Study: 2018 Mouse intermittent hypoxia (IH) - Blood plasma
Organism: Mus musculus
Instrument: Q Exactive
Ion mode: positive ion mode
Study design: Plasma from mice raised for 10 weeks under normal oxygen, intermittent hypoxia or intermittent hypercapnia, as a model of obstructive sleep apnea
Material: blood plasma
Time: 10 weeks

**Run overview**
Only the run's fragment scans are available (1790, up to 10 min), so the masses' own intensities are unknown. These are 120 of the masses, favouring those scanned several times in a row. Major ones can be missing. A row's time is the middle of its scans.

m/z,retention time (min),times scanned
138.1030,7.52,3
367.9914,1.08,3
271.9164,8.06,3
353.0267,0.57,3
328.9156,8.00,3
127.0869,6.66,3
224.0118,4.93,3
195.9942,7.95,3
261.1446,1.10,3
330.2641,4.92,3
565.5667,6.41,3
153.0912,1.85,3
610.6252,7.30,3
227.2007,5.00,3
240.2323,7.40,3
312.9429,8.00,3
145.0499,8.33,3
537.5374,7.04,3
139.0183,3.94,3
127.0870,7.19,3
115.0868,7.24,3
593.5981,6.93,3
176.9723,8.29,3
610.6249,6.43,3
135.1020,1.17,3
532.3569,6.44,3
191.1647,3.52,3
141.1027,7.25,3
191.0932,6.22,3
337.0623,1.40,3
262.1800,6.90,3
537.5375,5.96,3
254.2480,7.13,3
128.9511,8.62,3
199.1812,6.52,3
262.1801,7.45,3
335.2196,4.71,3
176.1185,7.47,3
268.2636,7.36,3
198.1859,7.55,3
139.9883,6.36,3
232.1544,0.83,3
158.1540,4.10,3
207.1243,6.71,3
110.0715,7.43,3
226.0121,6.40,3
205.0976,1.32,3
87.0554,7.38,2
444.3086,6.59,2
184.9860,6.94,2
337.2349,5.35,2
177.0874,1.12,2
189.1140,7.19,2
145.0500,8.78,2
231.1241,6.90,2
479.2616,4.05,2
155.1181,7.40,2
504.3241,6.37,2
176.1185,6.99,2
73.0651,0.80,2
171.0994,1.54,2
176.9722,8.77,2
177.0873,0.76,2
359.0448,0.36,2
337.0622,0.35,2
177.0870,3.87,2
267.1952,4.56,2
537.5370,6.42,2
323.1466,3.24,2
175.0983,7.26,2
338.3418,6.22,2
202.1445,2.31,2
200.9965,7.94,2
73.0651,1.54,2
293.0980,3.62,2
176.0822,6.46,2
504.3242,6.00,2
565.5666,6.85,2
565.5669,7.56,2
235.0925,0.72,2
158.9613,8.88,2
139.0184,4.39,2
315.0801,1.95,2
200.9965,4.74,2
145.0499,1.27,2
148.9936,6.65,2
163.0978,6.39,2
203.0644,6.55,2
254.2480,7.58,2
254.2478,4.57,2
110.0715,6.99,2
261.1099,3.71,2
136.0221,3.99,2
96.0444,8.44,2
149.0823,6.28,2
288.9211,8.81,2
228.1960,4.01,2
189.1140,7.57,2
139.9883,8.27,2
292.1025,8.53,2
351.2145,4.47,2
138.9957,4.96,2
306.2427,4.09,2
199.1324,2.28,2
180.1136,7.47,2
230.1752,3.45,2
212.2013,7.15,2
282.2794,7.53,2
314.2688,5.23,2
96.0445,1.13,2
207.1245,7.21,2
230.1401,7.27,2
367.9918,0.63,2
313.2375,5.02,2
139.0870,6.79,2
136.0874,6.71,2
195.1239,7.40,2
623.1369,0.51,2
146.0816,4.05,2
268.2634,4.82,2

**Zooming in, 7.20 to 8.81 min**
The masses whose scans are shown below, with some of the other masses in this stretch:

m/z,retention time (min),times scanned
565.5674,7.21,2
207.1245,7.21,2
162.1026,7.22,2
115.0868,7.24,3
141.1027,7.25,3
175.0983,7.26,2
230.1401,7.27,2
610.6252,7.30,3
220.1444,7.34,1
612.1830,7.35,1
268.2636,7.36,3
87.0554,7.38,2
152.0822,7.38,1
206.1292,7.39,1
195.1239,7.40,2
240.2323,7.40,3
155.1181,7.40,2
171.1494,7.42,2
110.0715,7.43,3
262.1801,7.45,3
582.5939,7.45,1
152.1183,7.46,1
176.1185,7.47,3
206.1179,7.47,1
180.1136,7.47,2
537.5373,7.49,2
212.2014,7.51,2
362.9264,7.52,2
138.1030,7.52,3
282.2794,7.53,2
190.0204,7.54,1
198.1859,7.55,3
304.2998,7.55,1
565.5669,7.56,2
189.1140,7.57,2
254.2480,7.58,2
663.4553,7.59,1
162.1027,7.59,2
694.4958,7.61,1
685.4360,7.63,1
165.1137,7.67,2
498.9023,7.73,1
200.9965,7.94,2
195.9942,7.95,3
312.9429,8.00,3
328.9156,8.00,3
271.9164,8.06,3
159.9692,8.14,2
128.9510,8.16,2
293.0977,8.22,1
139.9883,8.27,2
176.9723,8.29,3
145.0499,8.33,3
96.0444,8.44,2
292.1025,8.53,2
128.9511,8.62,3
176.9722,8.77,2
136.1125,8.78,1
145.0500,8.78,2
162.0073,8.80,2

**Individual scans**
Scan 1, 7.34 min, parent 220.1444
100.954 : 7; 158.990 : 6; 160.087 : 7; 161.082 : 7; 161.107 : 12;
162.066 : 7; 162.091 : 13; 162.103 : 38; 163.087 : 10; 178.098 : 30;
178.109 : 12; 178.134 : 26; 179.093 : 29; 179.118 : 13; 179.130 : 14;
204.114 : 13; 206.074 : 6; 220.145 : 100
Best ion formula, uncertain: C12H18N3O+. This scan alone may not settle the call.
Peak assignments: 160.087 C9H10N3+ loss of C3H8O | 161.107 C10H13N2+ loss of C2H5NO | 162.066 C8H8N3O+ loss of C4H10 | 162.091 C10H12NO+ loss of C2H6N2 | 162.103 C9H12N3+ loss of C3H6O | 163.087 C9H11N2O+ loss of C3H7N | 178.098 C9H12N3O+ loss of C3H6 | 178.134 C10H16N3+ loss of C2H2O | 179.118 C10H15N2O+ loss of C2H3N | 204.114 C11H14N3O+ loss of CH4 | 220.145 C12H18N3O+ precursor

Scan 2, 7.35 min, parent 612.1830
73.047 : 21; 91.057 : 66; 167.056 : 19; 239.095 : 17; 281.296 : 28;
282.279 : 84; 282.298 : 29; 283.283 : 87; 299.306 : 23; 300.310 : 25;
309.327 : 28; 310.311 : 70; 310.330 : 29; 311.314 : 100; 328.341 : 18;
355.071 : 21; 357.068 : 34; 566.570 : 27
No formula scored well. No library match.

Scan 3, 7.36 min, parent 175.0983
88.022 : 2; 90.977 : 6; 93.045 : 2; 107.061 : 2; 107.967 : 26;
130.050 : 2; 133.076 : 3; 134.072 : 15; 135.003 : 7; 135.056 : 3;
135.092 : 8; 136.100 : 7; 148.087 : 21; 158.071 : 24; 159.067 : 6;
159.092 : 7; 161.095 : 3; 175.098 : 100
Best ion formula, uncertain: C9H11N4+.
Peak assignments: 93.045 C5H5N2+ loss of C4H6N2 | 107.061 C6H7N2+ loss of C3H4N2 | 133.076 C8H9N2+ loss of CH2N2 | 134.072 C7H8N3+ loss of C2H3N | 135.092 C8H11N2+ loss of CN2 | 148.087 C8H10N3+ loss of HCN | 158.071 C9H8N3+ loss of NH3 | 159.067 C8H7N4+ loss of CH4 | 175.098 C9H11N4+ precursor

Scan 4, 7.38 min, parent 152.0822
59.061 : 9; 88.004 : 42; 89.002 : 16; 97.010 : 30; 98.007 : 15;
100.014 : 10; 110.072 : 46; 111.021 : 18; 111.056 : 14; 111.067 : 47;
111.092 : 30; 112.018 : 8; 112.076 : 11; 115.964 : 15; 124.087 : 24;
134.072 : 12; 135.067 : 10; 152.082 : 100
Likely formula C7H9N3O ([M+H]+, ion C7H10N3O+).

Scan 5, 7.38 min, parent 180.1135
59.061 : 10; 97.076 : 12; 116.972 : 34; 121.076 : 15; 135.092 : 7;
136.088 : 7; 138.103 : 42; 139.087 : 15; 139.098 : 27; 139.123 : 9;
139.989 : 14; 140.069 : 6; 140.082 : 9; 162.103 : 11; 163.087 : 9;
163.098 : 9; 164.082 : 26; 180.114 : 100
Ion formula C9H14N3O+; adduct and structure open. This scan alone may not settle the call.
Peak assignments: 59.061 C2H7N2+ | 97.076 C5H9N2+ loss of C4H5NO | 121.076 C7H9N2+ loss of C2H5NO | 135.092 C8H11N2+ loss of CH3NO | 136.088 C7H10N3+ loss of C2H4O | 138.103 C7H12N3+ loss of C2H2O | 139.087 C7H11N2O+ loss of C2H3N | 140.082 C6H10N3O+ loss of C3H4 | 162.103 C9H12N3+ loss of H2O | 163.087 C9H11N2O+ loss of NH3 | 164.082 C8H10N3O+ loss of CH4 | 180.114 C9H14N3O+ precursor

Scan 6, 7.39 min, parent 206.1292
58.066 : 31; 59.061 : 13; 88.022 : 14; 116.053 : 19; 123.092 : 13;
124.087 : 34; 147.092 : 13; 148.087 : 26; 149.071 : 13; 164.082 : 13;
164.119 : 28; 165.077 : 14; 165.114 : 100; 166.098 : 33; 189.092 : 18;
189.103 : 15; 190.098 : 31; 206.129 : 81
Best ion formula, uncertain: C11H16N3O+.
Peak assignments: 58.066 C3H8N+ | 59.061 C2H7N2+ | 123.092 C7H11N2+ loss of C4H5NO | 124.087 C6H10N3+ loss of C5H6O | 147.092 C9H11N2+ loss of C2H5NO | 148.087 C8H10N3+ loss of C3H6O | 149.071 C8H9N2O+ loss of C3H7N | 164.082 C8H10N3O+ loss of C3H6 | 164.119 C9H14N3+ loss of C2H2O | 166.098 C8H12N3O+ loss of C3H4 | 189.103 C11H13N2O+ loss of NH3 | 190.098 C10H12N3O+ loss of CH4 | 206.129 C11H16N3O+ precursor

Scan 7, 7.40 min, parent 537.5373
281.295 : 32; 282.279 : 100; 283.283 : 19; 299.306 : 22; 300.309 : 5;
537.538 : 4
[M+H]+ of C34H68N2O2; a weak lead is N-[2-(hexadecanoylamino)ethyl]hexadecanamide, CCCCCCCCCCCCCCCC(=O)NCCNC(=O)CCCCCCCCCCCCCCC or something close to it. Class: Fatty Acyls.
Peak assignments: 281.295 C18H37N2+ | 282.279 C18H36NO+ | 299.306 C18H39N2O+ | 537.538 C34H69N2O2+ precursor

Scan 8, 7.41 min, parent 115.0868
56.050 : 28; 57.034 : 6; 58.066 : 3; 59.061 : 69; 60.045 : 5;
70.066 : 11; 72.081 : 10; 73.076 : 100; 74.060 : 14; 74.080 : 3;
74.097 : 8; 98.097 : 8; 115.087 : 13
Likely formula C5H10N2O ([M+H]+, ion C5H11N2O+).
Structure candidates for C5H10N2O [M+H]+, most likely first: N-(1-aminopropylidene)acetamide, CCC(N)=NC(C)=O, p=0.12 | N-ethanimidoyl-N-methylacetamide, CC(=N)N(C)C(C)=O, p=0.05 | not listed, p=0.83
Peak assignments: 56.050 C3H6N+ loss of C2H5NO | 57.034 C3H5O+ loss of C2H6N2 | 59.061 C2H7N2+ loss of C3H4O | 60.045 C2H6NO+ loss of C3H5N | 70.066 C4H8N+ loss of CH3NO | 72.081 C4H10N+ loss of HNCO | 73.076 C3H9N2+ loss of C2H2O | 74.060 C3H8NO+ loss of C2H3N | 115.087 C5H11N2O+ precursor

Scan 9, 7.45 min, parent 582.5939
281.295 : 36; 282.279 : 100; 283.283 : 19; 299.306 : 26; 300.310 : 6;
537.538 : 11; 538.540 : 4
Likely N-[2-(hexadecanoylamino)ethyl]octadecanamide, CCCCCCCCCCCCCCCCCC(=O)NCCNC(=O)CCCCCCCCCCCCCCC or a close isomer (C36H72N2O2, [M+NH4]+).
Peak assignments: 281.295 C18H37N2+ | 282.279 C18H36NO+ | 299.306 C18H39N2O+ | 537.538 C34H69N2O2+ loss of C2H7N

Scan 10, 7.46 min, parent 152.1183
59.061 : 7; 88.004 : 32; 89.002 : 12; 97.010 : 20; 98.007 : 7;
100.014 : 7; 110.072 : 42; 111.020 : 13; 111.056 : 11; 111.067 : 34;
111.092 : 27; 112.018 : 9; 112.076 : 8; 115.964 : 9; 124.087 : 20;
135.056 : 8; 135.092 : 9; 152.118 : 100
Best ion formula, uncertain: C8H14N3+.

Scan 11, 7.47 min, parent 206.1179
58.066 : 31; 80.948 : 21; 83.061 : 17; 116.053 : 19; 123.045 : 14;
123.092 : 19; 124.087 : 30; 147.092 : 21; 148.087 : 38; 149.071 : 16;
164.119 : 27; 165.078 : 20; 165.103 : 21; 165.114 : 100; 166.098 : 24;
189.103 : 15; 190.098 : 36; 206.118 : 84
Best ion formula, uncertain: C12H16NO2+.

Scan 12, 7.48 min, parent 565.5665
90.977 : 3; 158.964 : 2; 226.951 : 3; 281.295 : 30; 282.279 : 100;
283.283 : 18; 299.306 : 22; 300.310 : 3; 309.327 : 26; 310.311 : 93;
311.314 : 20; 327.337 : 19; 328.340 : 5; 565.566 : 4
Likely N-[2-(hexadecanoylamino)ethyl]octadecanamide, CCCCCCCCCCCCCCCCCC(=O)NCCNC(=O)CCCCCCCCCCCCCCC or a close isomer (C36H72N2O2, [M+H]+). Class: Fatty Acyls.
Peak assignments: 281.295 C18H37N2+ | 282.279 C18H36NO+ | 299.306 C18H39N2O+ | 309.327 C20H41N2+ | 310.311 C20H40NO+ | 327.337 C20H43N2O+ | 565.566 C36H73N2O2+ precursor

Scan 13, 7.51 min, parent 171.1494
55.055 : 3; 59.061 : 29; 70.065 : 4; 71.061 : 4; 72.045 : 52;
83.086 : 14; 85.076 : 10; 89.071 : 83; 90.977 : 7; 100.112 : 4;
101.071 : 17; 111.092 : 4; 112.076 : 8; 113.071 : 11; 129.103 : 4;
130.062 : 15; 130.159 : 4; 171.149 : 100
Likely formula C9H18N2O ([M+H]+, ion C9H19N2O+).
Peak assignments: 55.055 C4H7+ | 59.061 C2H7N2+ | 70.065 C4H8N+ | 71.061 C3H7N2+ | 72.045 C3H6NO+ loss of C6H13N | 83.086 C6H11+ loss of C3H8N2O | 85.076 C4H9N2+ loss of C5H10O | 89.071 C3H9N2O+ loss of C6H10 | 100.112 C6H14N+ loss of C3H5NO | 101.071 C4H9N2O+ loss of C5H10 | 111.092 C6H11N2+ loss of C3H8O | 112.076 C6H10NO+ loss of C3H9N | 113.071 C5H9N2O+ loss of C4H10 | 129.103 C6H13N2O+ loss of C3H6 | 171.149 C9H19N2O+ precursor

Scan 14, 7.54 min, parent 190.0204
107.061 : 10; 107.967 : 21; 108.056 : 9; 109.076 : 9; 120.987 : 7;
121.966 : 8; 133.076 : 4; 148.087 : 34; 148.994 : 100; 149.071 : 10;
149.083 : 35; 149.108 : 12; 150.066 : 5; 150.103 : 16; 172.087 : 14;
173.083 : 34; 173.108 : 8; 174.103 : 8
No formula scored well. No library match.

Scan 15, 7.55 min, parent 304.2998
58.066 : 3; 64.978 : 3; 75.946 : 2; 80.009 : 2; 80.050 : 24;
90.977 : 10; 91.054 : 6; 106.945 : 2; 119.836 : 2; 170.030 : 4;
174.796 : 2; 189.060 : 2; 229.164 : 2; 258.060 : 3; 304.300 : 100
Ion formula C21H38N+; adduct and structure open. Class: Pyridines and derivatives. This scan alone may not settle the call.
Peak assignments: 58.066 C3H8N+ | 80.050 C5H6N+ | 91.054 C7H7+ | 304.300 C21H38N+ precursor

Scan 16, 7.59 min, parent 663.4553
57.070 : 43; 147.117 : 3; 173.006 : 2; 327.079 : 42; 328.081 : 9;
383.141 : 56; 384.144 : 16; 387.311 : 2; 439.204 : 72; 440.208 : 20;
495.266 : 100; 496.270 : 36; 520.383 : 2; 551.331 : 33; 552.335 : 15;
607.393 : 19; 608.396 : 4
Level 3: C42H63O4P | [M+H]+ | Tris(2,4-di-tert-butylphenyl)phosphate or isomer | CC(C)(C)c1ccc(OP(=O)(Oc2ccc(C(C)(C)C)cc2C(C)(C)C)Oc2ccc(C(C)(C)C)cc2C(C)(C)C)c(C(C)(C)C)c1. Compound class: Organic acids and derivatives > Organic phosphoric acids and derivatives.
Peak assignments: 327.079 C18H16O4P+ | 383.141 C22H24O4P+ | 439.204 C26H32O4P+ | 495.266 C30H40O4P+ | 551.331 C34H48O4P+ | 607.393 C38H56O4P+ loss of C4H8

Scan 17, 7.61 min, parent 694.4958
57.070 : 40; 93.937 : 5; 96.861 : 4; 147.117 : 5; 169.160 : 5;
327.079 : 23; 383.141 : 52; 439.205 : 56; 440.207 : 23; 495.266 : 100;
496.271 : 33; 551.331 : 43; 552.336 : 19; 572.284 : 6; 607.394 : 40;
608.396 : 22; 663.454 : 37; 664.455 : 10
Mass differences fit CH5N to 663.454. Small ions: 57.070 C4H9+. Ranked ion formulas (unconfirmed): C43H69NO4P+, score 0.14. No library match.

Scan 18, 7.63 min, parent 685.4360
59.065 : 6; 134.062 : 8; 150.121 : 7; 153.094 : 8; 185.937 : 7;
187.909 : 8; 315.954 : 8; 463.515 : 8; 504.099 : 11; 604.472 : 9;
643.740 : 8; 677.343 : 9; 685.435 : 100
Comes out with scan 16, and the two masses fit one molecule, C42H63O4P, as [M+H]+ there and [M+Na]+ here. So this ion is probably C42H63NaO4P+.

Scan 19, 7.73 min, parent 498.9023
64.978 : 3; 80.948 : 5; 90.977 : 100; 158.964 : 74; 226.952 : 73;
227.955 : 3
Reads as salt cluster ion.

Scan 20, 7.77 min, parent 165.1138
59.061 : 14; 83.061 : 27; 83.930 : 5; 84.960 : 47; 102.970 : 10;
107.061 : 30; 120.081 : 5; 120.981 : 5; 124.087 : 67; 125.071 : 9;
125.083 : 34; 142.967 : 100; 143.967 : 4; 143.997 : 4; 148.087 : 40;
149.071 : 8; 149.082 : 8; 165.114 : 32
Best ion formula, uncertain: C8H13N4+.
Peak assignments: 59.061 C2H7N2+ | 83.061 C4H7N2+ loss of C4H6N2 | 107.061 C6H7N2+ loss of C2H6N2 | 124.087 C6H10N3+ loss of C2H3N | 125.083 C5H9N4+ loss of C3H4 | 148.087 C8H10N3+ loss of NH3 | 149.082 C7H9N4+ loss of CH4 | 165.114 C8H13N4+ precursor

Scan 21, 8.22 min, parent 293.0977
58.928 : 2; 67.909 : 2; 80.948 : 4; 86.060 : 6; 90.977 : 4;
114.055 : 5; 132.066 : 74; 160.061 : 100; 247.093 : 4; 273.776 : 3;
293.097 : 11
Likely EDTA, O=C(O)CN(CCN(CC(=O)O)CC(=O)O)CC(=O)O or a close isomer (C10H16N2O8, [M+H]+). Class: Carboxylic acids and derivatives.
Structure candidates for C10H16N2O8 [M+H]+, most likely first: EDTA, O=C(O)CN(CCN(CC(=O)O)CC(=O)O)CC(=O)O, p=0.47 | not listed, p=0.53
Peak assignments: 86.060 C4H8NO+ | 114.055 C5H8NO2+ | 132.066 C5H10NO3+ | 160.061 C6H10NO4+ | 247.093 C9H15N2O6+ loss of CH2O2 | 293.097 C10H17N2O8+ precursor

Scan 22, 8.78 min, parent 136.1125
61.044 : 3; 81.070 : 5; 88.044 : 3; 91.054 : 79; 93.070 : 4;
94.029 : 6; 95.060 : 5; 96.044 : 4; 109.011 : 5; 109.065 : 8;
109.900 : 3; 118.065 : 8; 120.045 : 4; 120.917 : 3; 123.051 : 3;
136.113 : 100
Best ion formula, uncertain: C9H14N+. The call may need more than this one scan.
Peak assignments: 81.070 C6H9+ loss of C3H5N | 91.054 C7H7+ loss of C2H7N | 93.070 C7H9+ loss of C2H5N | 136.113 C9H14N+ precursor

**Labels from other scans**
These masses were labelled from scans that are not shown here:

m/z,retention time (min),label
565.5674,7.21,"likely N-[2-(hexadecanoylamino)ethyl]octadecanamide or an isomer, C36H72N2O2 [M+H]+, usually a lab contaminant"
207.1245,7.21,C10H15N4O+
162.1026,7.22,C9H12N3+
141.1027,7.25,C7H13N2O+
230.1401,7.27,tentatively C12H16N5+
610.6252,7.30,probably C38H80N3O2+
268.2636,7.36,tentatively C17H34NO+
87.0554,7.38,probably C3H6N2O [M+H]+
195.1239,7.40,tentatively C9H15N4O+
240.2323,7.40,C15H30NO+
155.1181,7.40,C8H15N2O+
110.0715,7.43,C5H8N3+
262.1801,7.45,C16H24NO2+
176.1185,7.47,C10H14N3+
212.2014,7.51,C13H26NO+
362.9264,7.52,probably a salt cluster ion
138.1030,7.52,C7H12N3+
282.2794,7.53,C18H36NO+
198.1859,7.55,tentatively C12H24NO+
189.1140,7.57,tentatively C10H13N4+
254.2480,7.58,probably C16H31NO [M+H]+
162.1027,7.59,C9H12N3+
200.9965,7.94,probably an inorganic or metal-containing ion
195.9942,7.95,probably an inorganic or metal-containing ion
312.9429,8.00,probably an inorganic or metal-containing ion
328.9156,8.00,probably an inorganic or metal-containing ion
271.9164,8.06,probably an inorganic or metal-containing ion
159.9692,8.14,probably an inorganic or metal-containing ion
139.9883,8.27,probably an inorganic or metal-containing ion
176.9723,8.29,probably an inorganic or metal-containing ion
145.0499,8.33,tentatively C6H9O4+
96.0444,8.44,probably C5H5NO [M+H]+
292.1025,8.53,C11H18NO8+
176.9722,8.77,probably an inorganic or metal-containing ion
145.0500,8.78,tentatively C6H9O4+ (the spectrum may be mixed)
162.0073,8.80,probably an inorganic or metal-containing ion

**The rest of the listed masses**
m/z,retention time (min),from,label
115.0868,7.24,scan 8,probably C5H10N2O [M+H]+
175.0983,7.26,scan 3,tentatively C9H11N4+
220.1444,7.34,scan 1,tentatively C12H18N3O+
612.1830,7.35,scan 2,unlabelled
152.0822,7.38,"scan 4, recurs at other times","probably C7H9N3O [M+H]+ (perhaps background, or a peak's tail)"
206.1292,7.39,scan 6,tentatively C11H16N3O+
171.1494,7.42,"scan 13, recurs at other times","probably C9H18N2O [M+H]+ (perhaps background, or a peak's tail)"
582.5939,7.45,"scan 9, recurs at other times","likely N-[2-(hexadecanoylamino)ethyl]octadecanamide or an isomer, C36H72N2O2 [M+NH4]+, usually a lab contaminant (perhaps background, or a peak's tail)"
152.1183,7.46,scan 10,tentatively C8H14N3+
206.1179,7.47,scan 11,tentatively C12H16NO2+
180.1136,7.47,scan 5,probably C9H14N3O+
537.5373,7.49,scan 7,"tentatively N-[2-(hexadecanoylamino)ethyl]hexadecanamide or an isomer, C34H68N2O2 [M+H]+, usually a lab contaminant"
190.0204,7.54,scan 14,unlabelled
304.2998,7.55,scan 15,probably C21H38N+
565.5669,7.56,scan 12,"likely N-[2-(hexadecanoylamino)ethyl]octadecanamide or an isomer, C36H72N2O2 [M+H]+, usually a lab contaminant"
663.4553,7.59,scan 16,"tentatively Tris(2,4-di-tert-butylphenyl)phosphate or an isomer, C42H63O4P [M+H]+, usually a lab contaminant"
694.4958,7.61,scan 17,unlabelled
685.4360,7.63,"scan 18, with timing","probably [M+Na]+ of the molecule that gives 663.4553 (tentatively Tris(2,4-di-tert-butylphenyl)phosphate or an isomer), usually a lab contaminant"
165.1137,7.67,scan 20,tentatively C8H13N4+
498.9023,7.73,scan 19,probably a salt cluster ion
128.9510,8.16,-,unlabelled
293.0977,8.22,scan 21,"likely EDTA or an isomer, C10H16N2O8 [M+H]+, usually a lab contaminant"
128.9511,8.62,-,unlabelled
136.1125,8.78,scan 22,tentatively C9H14N+

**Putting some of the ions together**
- At 7.59 min, 2 masses probably come from one molecule, tentatively Tris(2,4-di-tert-butylphenyl)phosphate or an isomer (C42H63O4P), usually a lab contaminant: 663.4553 [M+H]+ and 685.4360 [M+Na]+.